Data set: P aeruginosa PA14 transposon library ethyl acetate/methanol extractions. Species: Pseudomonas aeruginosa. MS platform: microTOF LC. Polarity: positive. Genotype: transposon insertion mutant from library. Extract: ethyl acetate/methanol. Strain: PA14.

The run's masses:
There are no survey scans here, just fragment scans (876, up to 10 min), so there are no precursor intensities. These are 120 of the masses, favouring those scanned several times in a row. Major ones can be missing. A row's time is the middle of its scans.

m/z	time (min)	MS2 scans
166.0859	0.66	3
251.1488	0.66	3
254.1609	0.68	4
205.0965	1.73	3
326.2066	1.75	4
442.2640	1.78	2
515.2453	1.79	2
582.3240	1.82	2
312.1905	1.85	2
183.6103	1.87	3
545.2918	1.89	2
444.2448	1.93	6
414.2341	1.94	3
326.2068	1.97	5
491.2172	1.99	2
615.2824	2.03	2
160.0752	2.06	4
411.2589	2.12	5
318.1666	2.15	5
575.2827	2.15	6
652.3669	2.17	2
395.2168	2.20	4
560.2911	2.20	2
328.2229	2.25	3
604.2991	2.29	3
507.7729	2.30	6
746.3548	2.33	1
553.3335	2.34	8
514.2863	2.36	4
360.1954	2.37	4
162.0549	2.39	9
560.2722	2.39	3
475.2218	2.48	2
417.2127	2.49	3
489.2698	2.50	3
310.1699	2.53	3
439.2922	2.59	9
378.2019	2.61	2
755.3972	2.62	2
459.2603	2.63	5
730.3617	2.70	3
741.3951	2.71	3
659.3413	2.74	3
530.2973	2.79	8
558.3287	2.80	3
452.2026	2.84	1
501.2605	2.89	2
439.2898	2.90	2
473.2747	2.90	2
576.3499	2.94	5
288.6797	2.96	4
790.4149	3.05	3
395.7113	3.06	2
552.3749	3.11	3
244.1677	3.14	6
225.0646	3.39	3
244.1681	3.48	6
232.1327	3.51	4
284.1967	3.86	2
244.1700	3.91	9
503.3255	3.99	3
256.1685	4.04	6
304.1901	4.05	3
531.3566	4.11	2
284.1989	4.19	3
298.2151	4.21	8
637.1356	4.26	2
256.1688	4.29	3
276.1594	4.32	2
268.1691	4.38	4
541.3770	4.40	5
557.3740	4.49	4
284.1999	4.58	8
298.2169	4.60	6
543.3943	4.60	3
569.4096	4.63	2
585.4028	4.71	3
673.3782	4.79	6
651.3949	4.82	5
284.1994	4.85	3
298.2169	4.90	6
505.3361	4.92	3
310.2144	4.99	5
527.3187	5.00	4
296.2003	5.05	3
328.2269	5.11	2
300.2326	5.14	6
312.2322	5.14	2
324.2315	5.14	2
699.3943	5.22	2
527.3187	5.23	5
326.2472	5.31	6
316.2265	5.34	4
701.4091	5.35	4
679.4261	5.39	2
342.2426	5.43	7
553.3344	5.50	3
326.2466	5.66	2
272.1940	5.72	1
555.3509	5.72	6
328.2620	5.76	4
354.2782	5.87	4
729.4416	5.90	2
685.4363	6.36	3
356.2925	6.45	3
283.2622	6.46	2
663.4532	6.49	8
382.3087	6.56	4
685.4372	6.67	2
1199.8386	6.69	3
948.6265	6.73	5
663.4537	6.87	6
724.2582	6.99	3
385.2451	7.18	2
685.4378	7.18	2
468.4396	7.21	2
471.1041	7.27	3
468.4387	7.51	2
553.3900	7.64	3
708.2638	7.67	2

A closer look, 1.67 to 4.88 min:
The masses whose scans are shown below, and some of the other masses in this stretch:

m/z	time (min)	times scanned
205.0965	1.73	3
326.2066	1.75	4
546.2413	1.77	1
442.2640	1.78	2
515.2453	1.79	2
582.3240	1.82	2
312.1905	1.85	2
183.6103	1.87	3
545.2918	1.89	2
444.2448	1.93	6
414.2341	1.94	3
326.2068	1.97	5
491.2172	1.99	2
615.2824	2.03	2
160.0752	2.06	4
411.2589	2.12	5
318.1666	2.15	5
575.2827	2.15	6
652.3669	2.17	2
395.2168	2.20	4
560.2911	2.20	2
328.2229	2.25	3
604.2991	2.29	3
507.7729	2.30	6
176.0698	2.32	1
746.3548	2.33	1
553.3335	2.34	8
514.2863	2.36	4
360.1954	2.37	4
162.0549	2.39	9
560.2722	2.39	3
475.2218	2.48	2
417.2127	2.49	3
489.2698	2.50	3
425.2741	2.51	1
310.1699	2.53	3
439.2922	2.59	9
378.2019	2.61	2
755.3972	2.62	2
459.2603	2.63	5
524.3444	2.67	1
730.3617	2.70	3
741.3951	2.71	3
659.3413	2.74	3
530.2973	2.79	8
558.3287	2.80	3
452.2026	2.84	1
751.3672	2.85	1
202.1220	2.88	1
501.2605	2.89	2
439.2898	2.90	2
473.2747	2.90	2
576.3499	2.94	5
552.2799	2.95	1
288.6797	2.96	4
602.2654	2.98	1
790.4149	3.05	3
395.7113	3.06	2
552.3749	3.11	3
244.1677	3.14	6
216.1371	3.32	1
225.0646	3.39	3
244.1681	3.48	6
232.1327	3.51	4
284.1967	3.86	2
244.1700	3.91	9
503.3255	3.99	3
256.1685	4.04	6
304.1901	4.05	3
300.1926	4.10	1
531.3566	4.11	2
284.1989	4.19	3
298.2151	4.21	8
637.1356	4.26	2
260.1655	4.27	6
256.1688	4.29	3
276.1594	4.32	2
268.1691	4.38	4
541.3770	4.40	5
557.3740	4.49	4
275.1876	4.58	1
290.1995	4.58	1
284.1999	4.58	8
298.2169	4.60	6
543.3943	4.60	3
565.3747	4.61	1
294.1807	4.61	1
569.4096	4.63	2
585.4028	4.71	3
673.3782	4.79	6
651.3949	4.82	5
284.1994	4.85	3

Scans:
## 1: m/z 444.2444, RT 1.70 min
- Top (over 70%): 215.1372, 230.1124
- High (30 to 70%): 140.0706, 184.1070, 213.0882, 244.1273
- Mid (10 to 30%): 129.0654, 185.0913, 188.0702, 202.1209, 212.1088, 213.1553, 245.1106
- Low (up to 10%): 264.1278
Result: Likely formula C19H33N5O7 ([M+H]+, ion C19H34N5O7+).
Possible structures for C19H33N5O7 [M+H]+ (probability): 16% CC(C)C(NC(=O)C1CCCN1C(=O)C(NC(=O)C(N)CCC(N)=O)C(C)O)C(=O)O (in silico) | 84% not listed
Peaks: 264.1278 C8H18N5O5+ | 244.1273 C10H18N3O4+ | 230.1124 C9H16N3O4+ | 215.1372 C10H19N2O3+ | 202.1209 C13H16NO+ | 188.0702 C11H10NO2+ | 185.0913 C8H13N2O3+ | 184.1070 C8H14N3O2+ | 140.0706 C7H10NO2+ | 129.0654 C5H9N2O2+

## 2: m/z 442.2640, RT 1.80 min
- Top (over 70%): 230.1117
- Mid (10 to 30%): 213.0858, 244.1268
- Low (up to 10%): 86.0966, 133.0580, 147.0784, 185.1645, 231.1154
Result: Likely formula C20H35N5O6 ([M+H]+, ion C20H36N5O6+).
Possible structures for C20H35N5O6 [M+H]+ (probability): 8% CCC(C)C(N)C(=O)NC(C(=O)N1CCCC1C(=O)NC(CC(N)=O)C(=O)O)C(C)C (in silico) | 4% CC(C)CC(N)C(=O)NC(C(=O)N1CCCC1C(=O)NC(CC(N)=O)C(=O)O)C(C)C (in silico) | 88% not listed
Peaks: 230.1117 C9H16N3O4+ | 213.0858 C9H13N2O4+ | 185.1645 C10H21N2O+ | 86.0966 C5H12N+

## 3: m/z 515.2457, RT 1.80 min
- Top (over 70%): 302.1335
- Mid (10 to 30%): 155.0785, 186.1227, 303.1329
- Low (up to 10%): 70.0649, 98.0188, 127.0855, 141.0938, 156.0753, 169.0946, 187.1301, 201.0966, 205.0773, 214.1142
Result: Likely formula C21H34N6O9 ([M+H]+, ion C21H35N6O9+). Likely class: Carboxylic acids and derivatives.
Possible structures for C21H34N6O9 [M+H]+ (probability): 21% CC(C)C(NC(=O)C(N)CC(N)=O)C(=O)N1CCCC1C(=O)NCC(=O)NC(CCC(=O)O)C(=O)O (in silico) | 79% not listed
Peaks: 303.1329 C16H19N2O4+ | 302.1335 C12H20N3O6+ | 205.0773 C14H9N2+ | 201.0966 C7H13N4O3+ | 186.1227 C8H16N3O2+ | 156.0753 C6H10N3O2+ | 127.0855 C6H11N2O+ | 70.0649 C4H8N+

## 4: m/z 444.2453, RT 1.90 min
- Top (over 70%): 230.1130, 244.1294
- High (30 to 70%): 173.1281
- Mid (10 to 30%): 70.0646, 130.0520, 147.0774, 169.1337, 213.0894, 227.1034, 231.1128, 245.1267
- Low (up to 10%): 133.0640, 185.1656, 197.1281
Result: Likely formula C19H33N5O7 ([M+H]+, ion C19H34N5O7+).
Possible structures for C19H33N5O7 [M+H]+ (probability): 9% CCC(C)C(NC(=O)C(N)CO)C(=O)N1CCCC1C(=O)NC(CCC(N)=O)C(=O)O (in silico) | 6% CC(C)CC(NC(=O)C(N)CO)C(=O)N1CCCC1C(=O)NC(CCC(N)=O)C(=O)O (in silico) | 85% not listed
Peaks: 231.1128 C13H15N2O2+ | 230.1130 C9H16N3O4+ | 213.0894 C14H13O2+ | 197.1281 C10H17N2O2+ | 185.1656 C10H21N2O+ | 173.1281 C8H17N2O2+ | 169.1337 C9H17N2O+ | 147.0774 C5H11N2O3+ | 133.0640 C9H9O+ | 70.0646 C4H8N+

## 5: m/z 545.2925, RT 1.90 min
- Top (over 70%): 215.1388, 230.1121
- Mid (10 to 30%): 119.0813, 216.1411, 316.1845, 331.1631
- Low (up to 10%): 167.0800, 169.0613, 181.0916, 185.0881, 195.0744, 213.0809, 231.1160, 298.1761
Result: Likely formula C23H40N6O9 ([M+H]+, ion C23H41N6O9+).
Possible structures for C23H40N6O9 [M+H]+ (probability): 22% CC(C)C(NC(=O)C1CCCN1C(=O)C(NC(=O)C(CCC(N)=O)NC(=O)C(N)C(C)O)C(C)O)C(=O)O (in silico) | 78% not listed
Peaks: 331.1631 C13H23N4O6+ | 230.1121 C9H16N3O4+ | 215.1388 C10H19N2O3+ | 213.0809 C4H13N4O6+ | 181.0916 C4H13N4O4+ | 169.0613 C7H9N2O3+ | 167.0800 C8H11N2O2+ | 119.0813 C4H11N2O2+

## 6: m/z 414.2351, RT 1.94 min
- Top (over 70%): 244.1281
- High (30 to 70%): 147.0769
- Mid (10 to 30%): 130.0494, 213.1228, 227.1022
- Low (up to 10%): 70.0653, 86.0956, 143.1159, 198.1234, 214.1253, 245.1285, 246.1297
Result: Likely formula C18H31N5O6 ([M+H]+, ion C18H32N5O6+). Likely class: Polypeptides.
Possible structures for C18H31N5O6 [M+H]+ (probability): 11% CCC(C)C(NC(=O)CN)C(=O)N1CCCC1C(=O)NC(CCC(N)=O)C(=O)O (in silico) | 10% CC(C)CC(NC(=O)CN)C(=O)N1CCCC1C(=O)NC(CCC(N)=O)C(=O)O (in silico) | 79% not listed
Peaks: 244.1281 C10H18N3O4+ | 227.1022 C10H15N2O4+ | 213.1228 C10H17N2O3+ | 147.0769 C5H11N2O3+ | 130.0494 C5H8NO3+ | 70.0653 C4H8N+

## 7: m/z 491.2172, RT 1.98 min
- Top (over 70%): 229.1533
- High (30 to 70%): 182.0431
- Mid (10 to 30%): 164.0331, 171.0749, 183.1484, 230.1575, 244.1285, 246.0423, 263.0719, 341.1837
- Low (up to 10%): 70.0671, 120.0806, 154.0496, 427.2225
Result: Likely formula C20H34N4O8S ([M+H]+, ion C20H35N4O8S+). Likely class: Polypeptides.
Peaks: 246.0423 C9H12NO5S+ | 244.1285 C10H18N3O4+ | 229.1533 C11H21N2O3+ | 183.1484 C10H19N2O+ | 182.0431 C8H8NO4+ | 171.0749 C7H11N2O3+ | 164.0331 C8H6NO3+ | 154.0496 C7H8NO3+ | 120.0806 C8H10N+

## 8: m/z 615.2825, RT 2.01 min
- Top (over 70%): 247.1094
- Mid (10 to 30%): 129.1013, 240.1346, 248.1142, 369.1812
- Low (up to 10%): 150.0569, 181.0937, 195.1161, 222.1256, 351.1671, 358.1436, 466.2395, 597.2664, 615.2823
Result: Likely formula C26H42N6O9S ([M+H]+, ion C26H43N6O9S+).
Possible structures for C26H42N6O9S [M+H]+ (probability): 22% CSCCC(NC(=O)C1CCCN1C(=O)C(CCC(=O)O)NC(=O)C(CCCCN)NC(=O)C1CCC(=O)N1)C(=O)O (in silico) | 78% not listed
Peaks: 615.2823 C26H43N6O9S+ (precursor) | 597.2664 C26H41N6O8S+ (H2O lost) | 150.0569 C5H12NO2S+ | 129.1013 C6H13N2O+

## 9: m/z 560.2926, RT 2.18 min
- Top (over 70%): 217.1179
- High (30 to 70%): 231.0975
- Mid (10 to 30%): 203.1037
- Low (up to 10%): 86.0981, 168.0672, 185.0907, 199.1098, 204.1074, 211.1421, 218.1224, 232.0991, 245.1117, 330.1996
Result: Likely formula C24H41N5O10 ([M+H]+, ion C24H42N5O10+).
Possible structures for C24H41N5O10 [M+H]+ (probability): 12% CCC(C)C(NC(=O)C(CCC(=O)O)NC(=O)C(N)C(C)O)C(=O)N1CCCC1C(=O)NC(C(=O)O)C(C)O (in silico) | 7% CC(C)CC(NC(=O)C(CCC(=O)O)NC(=O)C(N)C(C)O)C(=O)N1CCCC1C(=O)NC(C(=O)O)C(C)O (in silico) | 81% not listed
Peaks: 245.1117 C10H17N2O5+ | 231.0975 C9H15N2O5+ | 217.1179 C9H17N2O4+ | 185.0907 C8H13N2O3+

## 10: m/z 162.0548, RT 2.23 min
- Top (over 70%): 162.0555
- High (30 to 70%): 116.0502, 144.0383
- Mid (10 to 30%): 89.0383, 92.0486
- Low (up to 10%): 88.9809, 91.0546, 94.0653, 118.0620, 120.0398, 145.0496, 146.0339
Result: Likely formula C9H7NO2 ([M+H]+, ion C9H8NO2+).
Possible structures for C9H7NO2 [M+H]+ (probability): 18% Indole-2-carboxylic acid, O=C(O)c1cc2ccccc2[nH]1 | 4% 2,8-Quinolinediol, O=c1ccc2cccc(O)c2[nH]1 | 4% 1,5-isoquinolinediol, O=c1[nH]ccc2c(O)cccc12 | 3% 2,4-Quinolinediol, Oc1cc(O)c2ccccc2n1 | 71% not listed
Peaks: 162.0555 C9H8NO2+ (precursor) | 116.0502 C8H6N+ (CH2O2 lost) | 92.0486 C6H6N+ (C3H2O2 lost) | 91.0546 C7H7+ (C2HNO2 lost) | 89.0383 C7H5+ (C2H3NO2 lost)

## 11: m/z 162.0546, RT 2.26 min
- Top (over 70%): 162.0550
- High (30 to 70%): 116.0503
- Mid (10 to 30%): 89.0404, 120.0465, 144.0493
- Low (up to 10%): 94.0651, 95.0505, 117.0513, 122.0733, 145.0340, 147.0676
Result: Likely formula C9H7NO2 ([M+H]+, ion C9H8NO2+). Likely class: Quinolines and derivatives.
Peaks: 162.0550 C9H8NO2+ (precursor) | 116.0503 C8H6N+ (CH2O2 lost) | 95.0505 C6H7O+ (C3HNO lost)

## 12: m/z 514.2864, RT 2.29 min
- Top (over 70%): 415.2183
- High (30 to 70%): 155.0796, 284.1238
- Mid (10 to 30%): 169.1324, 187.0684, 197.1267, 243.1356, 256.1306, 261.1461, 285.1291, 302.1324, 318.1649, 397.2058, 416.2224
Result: Likely formula C23H39N5O8 ([M+H]+, ion C23H40N5O8+).
Peaks: 415.2183 C18H31N4O7+ (C5H9NO lost) | 397.2058 C18H29N4O6+ | 318.1649 C13H24N3O6+ | 284.1238 C12H18N3O5+ | 197.1267 C10H17N2O2+ | 169.1324 C9H17N2O+

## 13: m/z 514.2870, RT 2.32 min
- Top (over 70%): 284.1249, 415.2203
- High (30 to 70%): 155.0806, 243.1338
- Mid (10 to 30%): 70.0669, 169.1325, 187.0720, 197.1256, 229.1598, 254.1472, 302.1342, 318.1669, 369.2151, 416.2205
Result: Likely formula C23H39N5O8 ([M+H]+, ion C23H40N5O8+).
Peaks: 416.2205 C22H30N3O5+ | 302.1342 C12H20N3O6+ | 284.1249 C12H18N3O5+ | 243.1338 C11H19N2O4+ | 229.1598 C16H21O+ | 187.0720 C7H11N2O4+ | 169.1325 C9H17N2O+ | 155.0806 C7H11N2O2+

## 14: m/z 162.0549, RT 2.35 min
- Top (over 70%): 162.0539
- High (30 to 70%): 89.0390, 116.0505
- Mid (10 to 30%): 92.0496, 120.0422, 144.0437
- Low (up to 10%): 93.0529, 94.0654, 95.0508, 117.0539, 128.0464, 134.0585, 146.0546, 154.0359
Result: Likely formula C9H7NO2 ([M+H]+, ion C9H8NO2+).
Peaks: 162.0539 C9H8NO2+ (precursor) | 144.0437 C9H6NO+ (H2O lost) | 134.0585 C8H8NO+ (CO lost) | 120.0422 C7H6NO+ (C2H2O lost) | 116.0505 C8H6N+ (CH2O2 lost) | 92.0496 C6H6N+ (C3H2O2 lost) | 89.0390 C7H5+ (C2H3NO2 lost)

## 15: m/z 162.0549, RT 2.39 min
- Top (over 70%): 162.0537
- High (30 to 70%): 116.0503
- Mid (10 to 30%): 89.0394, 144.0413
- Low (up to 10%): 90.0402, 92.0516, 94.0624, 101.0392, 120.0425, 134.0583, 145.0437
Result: Likely formula C9H7NO2 ([M+H]+, ion C9H8NO2+).
Peaks: 162.0537 C9H8NO2+ (precursor) | 134.0583 C8H8NO+ (CO lost) | 120.0425 C7H6NO+ (C2H2O lost) | 116.0503 C8H6N+ (CH2O2 lost) | 101.0392 C8H5+ (CH3NO2 lost) | 89.0394 C7H5+ (C2H3NO2 lost)

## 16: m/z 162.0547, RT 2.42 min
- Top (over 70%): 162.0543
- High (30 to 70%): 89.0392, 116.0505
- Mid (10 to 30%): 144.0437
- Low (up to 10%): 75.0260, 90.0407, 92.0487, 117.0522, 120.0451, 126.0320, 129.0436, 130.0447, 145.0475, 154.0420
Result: Likely formula C9H7NO2 ([M+H]+, ion C9H8NO2+).
Peaks: 162.0543 C9H8NO2+ (precursor) | 144.0437 C9H6NO+ (H2O lost) | 120.0451 C7H6NO+ (C2H2O lost) | 116.0505 C8H6N+ (CH2O2 lost) | 92.0487 C6H6N+ (C3H2O2 lost) | 89.0392 C7H5+ (C2H3NO2 lost)

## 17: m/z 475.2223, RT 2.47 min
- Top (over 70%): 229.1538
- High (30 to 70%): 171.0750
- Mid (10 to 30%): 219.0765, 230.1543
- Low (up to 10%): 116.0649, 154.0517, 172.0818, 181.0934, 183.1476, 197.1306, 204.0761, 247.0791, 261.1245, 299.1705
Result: Likely formula C20H34N4O7S ([M+H]+, ion C20H35N4O7S+).
Possible structures for C20H34N4O7S [M+H]+ (probability): 12% CCC(C)C(NC(=O)C1CCCN1C(=O)C(CCSC)NC(=O)C(N)CC(=O)O)C(=O)O (in silico) | 4% CSCCC(NC(=O)C(N)CC(=O)O)C(=O)N1CCCC1C(=O)NC(CC(C)C)C(=O)O (in silico) | 84% not listed
Peaks: 229.1538 C11H21N2O3+ | 183.1476 C10H19N2O+ | 171.0750 C7H11N2O3+

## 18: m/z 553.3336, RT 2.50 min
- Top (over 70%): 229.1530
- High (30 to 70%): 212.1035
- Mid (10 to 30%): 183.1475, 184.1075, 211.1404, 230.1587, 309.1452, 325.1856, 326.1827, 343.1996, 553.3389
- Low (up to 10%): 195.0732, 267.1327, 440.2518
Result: Likely formula C26H44N6O7 ([M+H]+, ion C26H45N6O7+).
Peaks: 553.3389 C26H45N6O7+ (precursor) | 326.1827 C14H24N5O4+ | 309.1452 C15H21N2O5+ | 229.1530 C11H21N2O3+ | 211.1404 C6H19N4O4+ | 184.1075 C8H14N3O2+ | 183.1475 C10H19N2O+

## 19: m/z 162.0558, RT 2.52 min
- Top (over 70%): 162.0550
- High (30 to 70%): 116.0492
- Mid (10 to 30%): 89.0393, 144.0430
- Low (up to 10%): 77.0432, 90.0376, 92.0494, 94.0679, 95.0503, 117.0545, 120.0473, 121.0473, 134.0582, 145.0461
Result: Likely formula C9H7NO2 ([M+H]+, ion C9H8NO2+). Likely class: Quinolines and derivatives.
Peaks: 162.0550 C9H8NO2+ (precursor) | 144.0430 C9H6NO+ (H2O lost) | 134.0582 C8H8NO+ (CO lost) | 116.0492 C8H6N+ (CH2O2 lost) | 95.0503 C6H7O+ (C3HNO lost) | 92.0494 C6H6N+ (C3H2O2 lost) | 89.0393 C7H5+ (C2H3NO2 lost)

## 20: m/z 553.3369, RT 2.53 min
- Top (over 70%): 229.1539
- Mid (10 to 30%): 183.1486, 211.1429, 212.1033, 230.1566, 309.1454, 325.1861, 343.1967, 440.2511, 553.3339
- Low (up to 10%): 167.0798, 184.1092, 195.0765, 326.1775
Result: Likely formula C26H44N6O7 ([M+H]+, ion C26H45N6O7+).
Peaks: 553.3339 C26H45N6O7+ (precursor) | 325.1861 C15H25N4O4+ | 309.1454 C15H21N2O5+ | 229.1539 C11H21N2O3+ | 212.1033 C9H14N3O3+ | 211.1429 C11H19N2O2+ | 195.0765 C9H11N2O3+ | 183.1486 C10H19N2O+ | 167.0798 C8H11N2O2+

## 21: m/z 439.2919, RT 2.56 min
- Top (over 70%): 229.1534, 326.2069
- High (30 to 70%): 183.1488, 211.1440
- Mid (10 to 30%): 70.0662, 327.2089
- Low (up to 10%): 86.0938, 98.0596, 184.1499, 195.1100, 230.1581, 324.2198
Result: Likely formula C22H38N4O5 ([M+H]+, ion C22H39N4O5+).
Possible structures for C22H38N4O5 [M+H]+ (probability): 9% CC(C)CC(N)C(=O)N1CCCC1C(=O)N1CCCC1C(=O)NC(CC(C)C)C(=O)O | 7% CCC(C)C(N)C(=O)N1CCCC1C(=O)N1CCCC1C(=O)NC(CC(C)C)C(=O)O (in silico) | 4% CCC(C)C(NC(=O)C1CCCN1C(=O)C1CCCN1C(=O)C(N)CC(C)C)C(=O)O (in silico) | 4% CCC(C)C(N)C(=O)N1CCCC1C(=O)N1CCCC1C(=O)NC(C(=O)O)C(C)CC (in silico) | 76% not listed
Peaks: 229.1534 C11H21N2O3+ | 211.1440 C11H19N2O2+ | 183.1488 C10H19N2O+ | 70.0662 C4H8N+

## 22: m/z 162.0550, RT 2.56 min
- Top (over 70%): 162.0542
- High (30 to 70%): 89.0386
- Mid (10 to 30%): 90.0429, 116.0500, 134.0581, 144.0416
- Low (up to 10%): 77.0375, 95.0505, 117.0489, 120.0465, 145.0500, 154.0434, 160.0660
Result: Likely formula C9H7NO2 ([M+H]+, ion C9H8NO2+).
Possible structures for C9H7NO2 [M+H]+ (probability): 27% 2,8-Quinolinediol, O=c1ccc2cccc(O)c2[nH]1 | 6% quinoline-2,6-diol, Oc1ccc2nc(O)ccc2c1 | 4% 5-hydroxy-1H-quinolin-2-one, O=c1ccc2c(O)cccc2[nH]1 | 63% not listed
Peaks: 162.0542 C9H8NO2+ (precursor) | 134.0581 C8H8NO+ (CO lost) | 116.0500 C8H6N+ (CH2O2 lost) | 95.0505 C6H7O+ (C3HNO lost) | 89.0386 C7H5+ (C2H3NO2 lost) | 77.0375 C6H5+ (C3H3NO2 lost)

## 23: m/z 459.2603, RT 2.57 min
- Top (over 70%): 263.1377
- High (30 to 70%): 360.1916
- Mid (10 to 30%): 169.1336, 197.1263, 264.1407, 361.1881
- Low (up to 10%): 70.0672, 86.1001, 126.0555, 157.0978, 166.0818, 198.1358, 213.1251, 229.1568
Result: Likely formula C24H34N4O5 ([M+H]+, ion C24H35N4O5+).
Possible structures for C24H34N4O5 [M+H]+ (probability): 23% CC(C)C(N)C(=O)N1CCCC1C(=O)N1CCCC1C(=O)NC(Cc1ccccc1)C(=O)O (in silico) | 77% not listed
Peaks: 360.1916 C19H26N3O4+ (C5H9NO lost) | 263.1377 C14H19N2O3+ | 229.1568 C16H21O+ | 197.1263 C10H17N2O2+ | 169.1336 C9H17N2O+ | 166.0818 C4H12N3O4+ | 157.0978 C7H13N2O2+

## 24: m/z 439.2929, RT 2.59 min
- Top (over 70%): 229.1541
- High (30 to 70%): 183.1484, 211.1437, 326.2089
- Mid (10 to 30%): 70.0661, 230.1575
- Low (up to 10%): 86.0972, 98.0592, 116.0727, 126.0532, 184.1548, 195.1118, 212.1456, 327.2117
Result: Likely formula C22H38N4O5 ([M+H]+, ion C22H39N4O5+).
Possible structures for C22H38N4O5 [M+H]+ (probability): 9% CC(C)CC(N)C(=O)N1CCCC1C(=O)N1CCCC1C(=O)NC(CC(C)C)C(=O)O | 7% CCC(C)C(N)C(=O)N1CCCC1C(=O)N1CCCC1C(=O)NC(CC(C)C)C(=O)O (in silico) | 4% CCC(C)C(NC(=O)C1CCCN1C(=O)C1CCCN1C(=O)C(N)CC(C)C)C(=O)O (in silico) | 4% CCC(C)C(N)C(=O)N1CCCC1C(=O)N1CCCC1C(=O)NC(C(=O)O)C(C)CC (in silico) | 76% not listed
Peaks: 229.1541 C11H21N2O3+ | 211.1437 C11H19N2O2+ | 195.1118 C10H15N2O2+ | 183.1484 C10H19N2O+ | 98.0592 C5H8NO+ | 86.0972 C5H12N+ | 70.0661 C4H8N+

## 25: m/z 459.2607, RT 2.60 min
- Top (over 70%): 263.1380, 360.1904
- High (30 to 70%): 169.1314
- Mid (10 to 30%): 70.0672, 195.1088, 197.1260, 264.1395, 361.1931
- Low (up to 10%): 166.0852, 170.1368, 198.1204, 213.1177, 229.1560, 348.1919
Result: Likely formula C24H34N4O5 ([M+H]+, ion C24H35N4O5+).
Possible structures for C24H34N4O5 [M+H]+ (probability): 23% CC(C)C(N)C(=O)N1CCCC1C(=O)N1CCCC1C(=O)NC(Cc1ccccc1)C(=O)O (in silico) | 77% not listed
Peaks: 360.1904 C19H26N3O4+ (C5H9NO lost) | 263.1380 C14H19N2O3+ | 213.1177 C5H17N4O5+ | 195.1088 C5H15N4O4+ | 169.1314 C9H17N2O+ | 166.0852 C9H12NO2+

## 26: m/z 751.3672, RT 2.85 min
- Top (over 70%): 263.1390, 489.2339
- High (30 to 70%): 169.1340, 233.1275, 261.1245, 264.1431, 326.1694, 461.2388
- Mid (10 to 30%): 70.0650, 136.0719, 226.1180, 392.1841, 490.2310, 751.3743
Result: Best ion formula, uncertain: C38H51N6O10+.
Possible structures for C38H50N6O10 [M+H]+ (probability): 21% CC(C)C(NC(=O)C(N)Cc1ccc(O)cc1)C(=O)N1CCCC1C(=O)NC(CCC(=O)O)C(=O)N1CCCC1C(=O)NC(Cc1ccccc1)C(=O)O | 11% CC(C)C(NC(=O)C1CCCN1C(=O)C(N)Cc1ccc(O)cc1)C(=O)NC(CCC(=O)O)C(=O)N1CCCC1C(=O)NC(Cc1ccccc1)C(=O)O | 5% beta-Casomorphin (1-6), CC(C)C(NC(=O)C(Cc1ccccc1)NC(=O)C1CCCN1C(=O)C(N)Cc1ccc(O)cc1)C(=O)NC(CCC(=O)O)C(=O)N1CCCC1C(=O)O | 63% not listed
Peaks: 233.1275 C13H17N2O2+ | 226.1180 C10H16N3O3+ | 169.1340 C9H17N2O+ | 136.0719 C3H10N3O3+ | 70.0650 C4H8N+

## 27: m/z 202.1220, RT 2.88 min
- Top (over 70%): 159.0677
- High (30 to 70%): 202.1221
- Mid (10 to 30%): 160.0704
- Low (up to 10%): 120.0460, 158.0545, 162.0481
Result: [M+H]+ of C13H15NO; best candidate, uncertain: 2-butyl-1H-quinolin-4-one, CCCCc1cc(=O)c2ccccc2[nH]1. A better scan would help confirm this.
Possible structures for C13H15NO [M+H]+ (probability): 50% 2-butyl-1H-quinolin-4-one, CCCCc1cc(=O)c2ccccc2[nH]1 | 3% 2-(2-methylpropyl)-1H-quinolin-4-one, CC(C)Cc1cc(=O)c2ccccc2[nH]1 | 47% not listed

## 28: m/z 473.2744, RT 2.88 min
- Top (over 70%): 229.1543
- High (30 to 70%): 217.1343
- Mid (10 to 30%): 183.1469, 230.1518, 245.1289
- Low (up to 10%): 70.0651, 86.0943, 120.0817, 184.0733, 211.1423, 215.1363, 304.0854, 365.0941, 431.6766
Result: Likely formula C25H36N4O5 ([M+H]+, ion C25H37N4O5+). A better scan would help confirm this.
Possible structures for C25H36N4O5 [M+H]+ (probability): 15% CCC(C)C(NC(=O)C1CCCN1C(=O)C(Cc1ccccc1)NC(=O)C1CCCN1)C(=O)O (in silico) | 3% CC(C)CC(NC(=O)C1CCCN1C(=O)C(Cc1ccccc1)NC(=O)C1CCCN1)C(=O)O (in silico) | 82% not listed
Peaks: 229.1543 C11H21N2O3+ | 217.1343 C13H17N2O+ | 215.1363 C10H19N2O3+ | 211.1423 C11H19N2O2+ | 183.1469 C10H19N2O+ | 120.0817 C8H10N+ | 86.0943 C5H12N+ | 70.0651 C4H8N+

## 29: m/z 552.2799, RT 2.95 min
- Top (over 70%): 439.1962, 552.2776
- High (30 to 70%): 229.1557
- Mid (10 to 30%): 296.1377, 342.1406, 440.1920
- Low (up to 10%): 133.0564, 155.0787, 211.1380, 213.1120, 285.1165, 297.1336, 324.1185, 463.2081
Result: Best ion formula, uncertain: C27H39N5NaO6+. This ion alone may not settle the call.
Peaks: 552.2776 C27H39N5NaO6+ (precursor) | 211.1380 C6H19N4O4+

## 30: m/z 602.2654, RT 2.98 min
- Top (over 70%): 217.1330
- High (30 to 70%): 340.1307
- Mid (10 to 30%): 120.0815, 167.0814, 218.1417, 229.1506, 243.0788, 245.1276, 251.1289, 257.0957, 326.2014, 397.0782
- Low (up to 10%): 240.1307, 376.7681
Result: Likely formula C29H39N5O7S ([M+H]+, ion C29H40N5O7S+). A better scan would help confirm this.
Possible structures for C29H39N5O7S [M+H]+ (probability): 18% CSCCC(NC(=O)C1CCC(=O)N1)C(=O)N1CCCC1C(=O)NC(Cc1ccccc1)C(=O)N1CCCC1C(=O)O (in silico) | 82% not listed
Peaks: 245.1276 C14H17N2O2+ | 217.1330 C13H17N2O+ | 167.0814 C8H11N2O2+ | 120.0815 C8H10N+

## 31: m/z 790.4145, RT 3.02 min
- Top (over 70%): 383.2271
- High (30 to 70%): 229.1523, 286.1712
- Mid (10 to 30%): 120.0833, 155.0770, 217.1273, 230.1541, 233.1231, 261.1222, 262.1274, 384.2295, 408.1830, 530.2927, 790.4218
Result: [M+H]+ of C41H55N7O9; a weak lead is CCC(C)C(NC(=O)C1CCCN1C(=O)CNC(=O)C1CCCN1C(=O)C(Cc1ccccc1)NC(=O)C1CCCN1C(=O)C(N)Cc1ccc(O)cc1)C(=O)O or something close to it.
Possible structures for C41H55N7O9 [M+H]+ (probability): 40% CCC(C)C(NC(=O)C1CCCN1C(=O)CNC(=O)C1CCCN1C(=O)C(Cc1ccccc1)NC(=O)C1CCCN1C(=O)C(N)Cc1ccc(O)cc1)C(=O)O | 4% CC(C)CC(NC(=O)C1CCCN1C(=O)CNC(=O)C1CCCN1C(=O)C(Cc1ccccc1)NC(=O)C1CCCN1C(=O)C(N)Cc1ccc(O)cc1)C(=O)O (in silico) | 56% not listed
Peaks: 286.1712 C8H24N5O6+ | 261.1222 C14H17N2O3+ | 233.1231 C8H17N4O4+ | 229.1523 C11H21N2O3+

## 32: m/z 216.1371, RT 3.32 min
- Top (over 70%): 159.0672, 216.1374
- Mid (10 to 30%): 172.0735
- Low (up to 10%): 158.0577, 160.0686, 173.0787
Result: [M+H]+ of C14H17NO; best candidate, uncertain: Pseudane V, CCCCCc1cc(=O)c2ccccc2[nH]1. Likely class: Quinolines and derivatives.
Possible structures for C14H17NO [M+H]+ (probability): 54% Pseudane V, CCCCCc1cc(=O)c2ccccc2[nH]1 | 10% 2-isopentylquinoline-4-one, CC(C)CCc1cc(=O)c2ccccc2[nH]1 | 36% not listed
Peaks: 216.1374 C14H18NO+ (precursor) | 172.0735 C11H10NO+ (C3H8 lost) | 158.0577 C10H8NO+ (C4H10 lost)

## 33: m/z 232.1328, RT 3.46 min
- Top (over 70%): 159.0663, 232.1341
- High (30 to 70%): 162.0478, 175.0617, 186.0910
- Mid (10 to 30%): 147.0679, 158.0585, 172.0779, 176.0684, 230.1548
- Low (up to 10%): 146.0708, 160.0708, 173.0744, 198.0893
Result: Likely formula C14H17NO2 ([M+H]+, ion C14H18NO2+). A better scan would help confirm this.
Peaks: 232.1341 C14H18NO2+ (precursor) | 198.0893 C13H12NO+ | 186.0910 C12H12NO+ (C2H6O lost) | 176.0684 C10H10NO2+ (C4H8 lost) | 158.0585 C10H8NO+ (C4H10O lost)

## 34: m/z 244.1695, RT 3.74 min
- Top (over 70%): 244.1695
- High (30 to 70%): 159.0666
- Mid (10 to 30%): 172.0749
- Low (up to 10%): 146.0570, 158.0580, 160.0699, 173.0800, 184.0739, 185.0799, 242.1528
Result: Best ion formula, uncertain: C16H22NO+. A better scan would help confirm this.
Peaks: 244.1695 C16H22NO+ (precursor) | 172.0749 C11H10NO+ (C5H12 lost)

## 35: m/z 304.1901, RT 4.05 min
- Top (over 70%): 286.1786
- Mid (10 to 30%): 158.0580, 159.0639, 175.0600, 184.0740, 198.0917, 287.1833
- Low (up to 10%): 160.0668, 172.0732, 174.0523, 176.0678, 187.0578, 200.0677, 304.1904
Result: Best ion formula, uncertain: C18H26NO3+. A better scan would help confirm this.
Peaks: 304.1904 C18H26NO3+ (precursor) | 286.1786 C18H24NO2+ (H2O lost) | 174.0523 C10H8NO2+ | 172.0732 C11H10NO+ | 158.0580 C10H8NO+

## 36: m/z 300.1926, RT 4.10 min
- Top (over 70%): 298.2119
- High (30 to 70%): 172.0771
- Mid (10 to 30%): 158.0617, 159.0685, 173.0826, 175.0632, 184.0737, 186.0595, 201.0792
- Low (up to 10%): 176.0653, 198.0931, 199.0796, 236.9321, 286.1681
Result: Likely formula C19H25NO2 ([M+H]+, ion C19H26NO2+).

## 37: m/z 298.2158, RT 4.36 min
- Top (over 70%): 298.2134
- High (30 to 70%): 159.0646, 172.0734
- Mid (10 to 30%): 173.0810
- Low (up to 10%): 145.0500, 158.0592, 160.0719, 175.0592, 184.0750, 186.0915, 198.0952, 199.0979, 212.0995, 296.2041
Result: [M+H]+ of C20H27NO; a weak lead is CCCCCCCCC=CCc1cc(=O)c2ccccc2[nH]1 or something close to it.
Peaks: 298.2134 C20H28NO+ (precursor) | 186.0915 C12H12NO+ | 184.0750 C12H10NO+ | 172.0734 C11H10NO+ | 158.0592 C10H8NO+

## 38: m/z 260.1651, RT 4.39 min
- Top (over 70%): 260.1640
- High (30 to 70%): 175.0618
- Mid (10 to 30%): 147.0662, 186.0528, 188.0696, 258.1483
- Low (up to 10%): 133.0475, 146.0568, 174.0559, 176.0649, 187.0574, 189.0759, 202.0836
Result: Likely formula C16H21NO2 ([M+H]+, ion C16H22NO2+).
Possible structures for C16H21NO2 [M+H]+ (probability): 39% 2-heptyl-3-hydroxy-4(1H)-Quinolone, CCCCCCCc1nc2ccccc2c(O)c1O | 61% not listed
Peaks: 260.1640 C16H22NO2+ (precursor) | 188.0696 C11H10NO2+ (C5H12 lost) | 174.0559 C10H8NO2+ (C6H14 lost)

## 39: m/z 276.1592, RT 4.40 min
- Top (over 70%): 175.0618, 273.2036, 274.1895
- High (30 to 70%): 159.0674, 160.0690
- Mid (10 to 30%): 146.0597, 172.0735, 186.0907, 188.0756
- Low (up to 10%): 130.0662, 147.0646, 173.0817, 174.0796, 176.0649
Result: Best ion formula, uncertain: C16H22NO3+. A better scan would help confirm this. Some main peaks are unassigned, so the spectrum may be mixed.

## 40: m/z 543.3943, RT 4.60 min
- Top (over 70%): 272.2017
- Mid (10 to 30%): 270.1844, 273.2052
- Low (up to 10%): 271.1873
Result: Best ion formula, uncertain: C36H51N2O2+.
Peaks: 272.2017 C18H26NO+ | 270.1844 C18H24NO+

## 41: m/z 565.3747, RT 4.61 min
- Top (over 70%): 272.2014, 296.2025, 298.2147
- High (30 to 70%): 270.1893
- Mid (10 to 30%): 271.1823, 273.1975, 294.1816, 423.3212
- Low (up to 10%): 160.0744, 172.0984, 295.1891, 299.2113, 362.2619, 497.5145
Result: Best ion formula, uncertain: C36H50N2NaO2+. This ion alone may not settle the call.
Peaks: 296.2025 C20H26NO+ | 273.1975 C17H25N2O+ | 272.2014 C18H26NO+ | 271.1823 C17H23N2O+

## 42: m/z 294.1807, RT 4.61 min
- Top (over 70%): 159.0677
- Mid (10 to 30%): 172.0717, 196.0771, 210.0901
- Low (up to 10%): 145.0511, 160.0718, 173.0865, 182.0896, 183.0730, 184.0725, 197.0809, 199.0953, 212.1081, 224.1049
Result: [M+Na]+ of C18H25NO; a weak lead is 2-Nonylquinolin-4(1h)-One, CCCCCCCCCc1cc(=O)c2ccccc2[nH]1 or something close to it.
Possible structures for C18H25NO [M+Na]+ (probability): 29% 2-Nonylquinolin-4(1h)-One, CCCCCCCCCc1cc(=O)c2ccccc2[nH]1 | 71% not listed
Peaks: 224.1049 C13H15NNaO+ (C5H10 lost) | 210.0901 C12H13NNaO+ (C6H12 lost) | 172.0717 C9H11NNaO+

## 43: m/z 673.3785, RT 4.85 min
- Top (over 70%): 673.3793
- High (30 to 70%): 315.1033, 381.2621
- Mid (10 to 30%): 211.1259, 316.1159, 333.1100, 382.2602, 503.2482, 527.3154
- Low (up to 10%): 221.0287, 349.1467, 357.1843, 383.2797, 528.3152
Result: [M+Na]+ of C32H58O13; a weak lead is Rha-Rha-C10-C10, CCCCCCCC(CC(=O)O)OC(=O)CC(CCCCCCC)OC1OC(C)C(O)C(O)C1OC1OC(C)C(O)C(O)C1O or something close to it. Likely class: Fatty Acyls.
Peaks: 673.3793 C32H58NaO13+ (precursor) | 527.3154 C26H48NaO9+ | 221.0287 C7H9O8+

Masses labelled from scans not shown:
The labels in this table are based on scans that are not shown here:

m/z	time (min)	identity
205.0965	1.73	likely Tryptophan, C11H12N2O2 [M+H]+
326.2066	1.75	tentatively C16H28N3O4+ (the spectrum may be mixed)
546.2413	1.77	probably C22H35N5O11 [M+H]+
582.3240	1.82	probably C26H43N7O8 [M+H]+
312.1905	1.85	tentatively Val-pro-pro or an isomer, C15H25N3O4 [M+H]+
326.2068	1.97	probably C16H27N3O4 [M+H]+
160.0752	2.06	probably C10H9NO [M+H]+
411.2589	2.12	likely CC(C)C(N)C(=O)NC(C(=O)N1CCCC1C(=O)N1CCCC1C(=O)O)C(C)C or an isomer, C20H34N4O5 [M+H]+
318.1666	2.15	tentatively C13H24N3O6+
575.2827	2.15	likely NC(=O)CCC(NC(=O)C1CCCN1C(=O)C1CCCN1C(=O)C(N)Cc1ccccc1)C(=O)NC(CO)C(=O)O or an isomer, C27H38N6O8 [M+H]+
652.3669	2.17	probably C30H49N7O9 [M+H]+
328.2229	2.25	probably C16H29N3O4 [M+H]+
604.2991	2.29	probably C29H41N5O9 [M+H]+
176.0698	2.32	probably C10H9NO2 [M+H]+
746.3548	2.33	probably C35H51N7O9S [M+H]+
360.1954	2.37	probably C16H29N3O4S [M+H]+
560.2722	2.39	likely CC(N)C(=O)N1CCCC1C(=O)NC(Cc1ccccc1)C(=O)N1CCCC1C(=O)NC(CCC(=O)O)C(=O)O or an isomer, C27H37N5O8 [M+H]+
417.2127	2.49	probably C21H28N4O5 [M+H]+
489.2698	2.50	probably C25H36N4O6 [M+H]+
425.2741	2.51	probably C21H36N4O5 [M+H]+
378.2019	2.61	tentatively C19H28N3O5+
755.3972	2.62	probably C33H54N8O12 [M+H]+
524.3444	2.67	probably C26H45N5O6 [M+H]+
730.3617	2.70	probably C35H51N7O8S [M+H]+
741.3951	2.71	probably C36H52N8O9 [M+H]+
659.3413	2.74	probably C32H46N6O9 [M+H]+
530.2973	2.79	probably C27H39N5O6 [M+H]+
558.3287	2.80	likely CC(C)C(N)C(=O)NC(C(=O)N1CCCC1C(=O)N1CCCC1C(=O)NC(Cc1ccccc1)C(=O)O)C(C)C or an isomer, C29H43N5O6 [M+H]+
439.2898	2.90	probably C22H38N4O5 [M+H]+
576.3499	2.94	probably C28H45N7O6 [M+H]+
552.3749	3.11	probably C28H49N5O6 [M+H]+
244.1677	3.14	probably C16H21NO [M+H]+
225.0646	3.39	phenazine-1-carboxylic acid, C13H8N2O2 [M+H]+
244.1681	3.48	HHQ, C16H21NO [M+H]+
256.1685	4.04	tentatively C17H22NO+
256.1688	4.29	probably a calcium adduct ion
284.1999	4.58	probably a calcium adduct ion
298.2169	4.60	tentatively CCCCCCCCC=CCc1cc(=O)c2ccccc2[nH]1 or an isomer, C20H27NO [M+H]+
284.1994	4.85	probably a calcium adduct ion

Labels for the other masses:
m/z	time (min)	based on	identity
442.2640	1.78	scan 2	probably C20H35N5O6 [M+H]+
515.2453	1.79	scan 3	probably C21H34N6O9 [M+H]+
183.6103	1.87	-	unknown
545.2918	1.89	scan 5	probably C23H40N6O9 [M+H]+
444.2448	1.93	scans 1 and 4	probably C19H33N5O7 [M+H]+
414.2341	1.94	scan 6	probably C18H31N5O6 [M+H]+
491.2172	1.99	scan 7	probably C20H34N4O8S [M+H]+
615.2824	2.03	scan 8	probably C26H42N6O9S [M+H]+
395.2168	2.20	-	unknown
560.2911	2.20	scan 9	probably C24H41N5O10 [M+H]+
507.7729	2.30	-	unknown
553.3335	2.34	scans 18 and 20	probably C26H44N6O7 [M+H]+
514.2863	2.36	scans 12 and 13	probably C23H39N5O8 [M+H]+
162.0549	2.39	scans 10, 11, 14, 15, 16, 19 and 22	probably C9H7NO2 [M+H]+
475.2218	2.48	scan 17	probably C20H34N4O7S [M+H]+
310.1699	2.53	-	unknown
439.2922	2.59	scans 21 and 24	probably C22H38N4O5 [M+H]+
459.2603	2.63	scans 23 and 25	probably C24H34N4O5 [M+H]+
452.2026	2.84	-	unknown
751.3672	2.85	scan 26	tentatively C38H51N6O10+
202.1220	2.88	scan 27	tentatively 2-butyl-1H-quinolin-4-one, C13H15NO [M+H]+
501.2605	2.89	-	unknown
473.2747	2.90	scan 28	probably C25H36N4O5 [M+H]+
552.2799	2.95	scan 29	tentatively C27H39N5NaO6+
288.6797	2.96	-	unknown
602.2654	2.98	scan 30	probably C29H39N5O7S [M+H]+
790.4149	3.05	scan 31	tentatively CCC(C)C(NC(=O)C1CCCN1C(=O)CNC(=O)C1CCCN1C(=O)C(Cc1ccccc1)NC(=O)C1CCCN1C(=O)C(N)Cc1ccc(O)cc1)C(=O)O or an isomer, C41H55N7O9 [M+H]+
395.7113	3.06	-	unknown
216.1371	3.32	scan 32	tentatively Pseudane V, C14H17NO [M+H]+
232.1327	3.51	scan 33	probably C14H17NO2 [M+H]+
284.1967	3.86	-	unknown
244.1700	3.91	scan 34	tentatively C16H22NO+
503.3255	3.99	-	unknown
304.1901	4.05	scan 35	tentatively C18H26NO3+
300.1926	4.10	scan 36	probably C19H25NO2 [M+H]+
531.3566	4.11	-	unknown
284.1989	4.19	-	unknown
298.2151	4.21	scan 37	tentatively CCCCCCCCC=CCc1cc(=O)c2ccccc2[nH]1 or an isomer, C20H27NO [M+H]+
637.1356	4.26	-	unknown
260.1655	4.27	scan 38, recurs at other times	probably C16H21NO2 [M+H]+ (perhaps background, or a peak's tail)
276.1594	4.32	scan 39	tentatively C16H22NO3+ (the spectrum may be mixed)
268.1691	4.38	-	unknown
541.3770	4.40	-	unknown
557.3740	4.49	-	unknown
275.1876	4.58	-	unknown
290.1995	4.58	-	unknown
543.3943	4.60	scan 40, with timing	probably [2M+H]+ of the molecule that gives 294.1807 (tentatively 2-Nonylquinolin-4(1h)-One or an isomer)
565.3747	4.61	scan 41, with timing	probably [2M+Na]+ of the molecule that gives 294.1807 (tentatively 2-Nonylquinolin-4(1h)-One or an isomer)
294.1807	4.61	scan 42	tentatively 2-Nonylquinolin-4(1h)-One or an isomer, C18H25NO [M+Na]+
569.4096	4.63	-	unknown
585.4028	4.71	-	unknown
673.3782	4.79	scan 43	tentatively Rha-Rha-C10-C10 or an isomer, C32H58O13 [M+Na]+
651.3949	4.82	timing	probably [M+H]+ of the molecule that gives 673.3782 (tentatively Rha-Rha-C10-C10 or an isomer)

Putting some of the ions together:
- At 4.61 min, 3 masses probably come from one molecule, tentatively 2-Nonylquinolin-4(1h)-One or an isomer (C18H25NO): 294.1807 [M+Na]+, 543.3943 [2M+H]+ and 565.3747 [2M+Na]+.
- At 4.79 min, 2 masses probably come from one molecule, tentatively Rha-Rha-C10-C10 or an isomer (C32H58O13): 673.3782 [M+Na]+ and 651.3949 [M+H]+.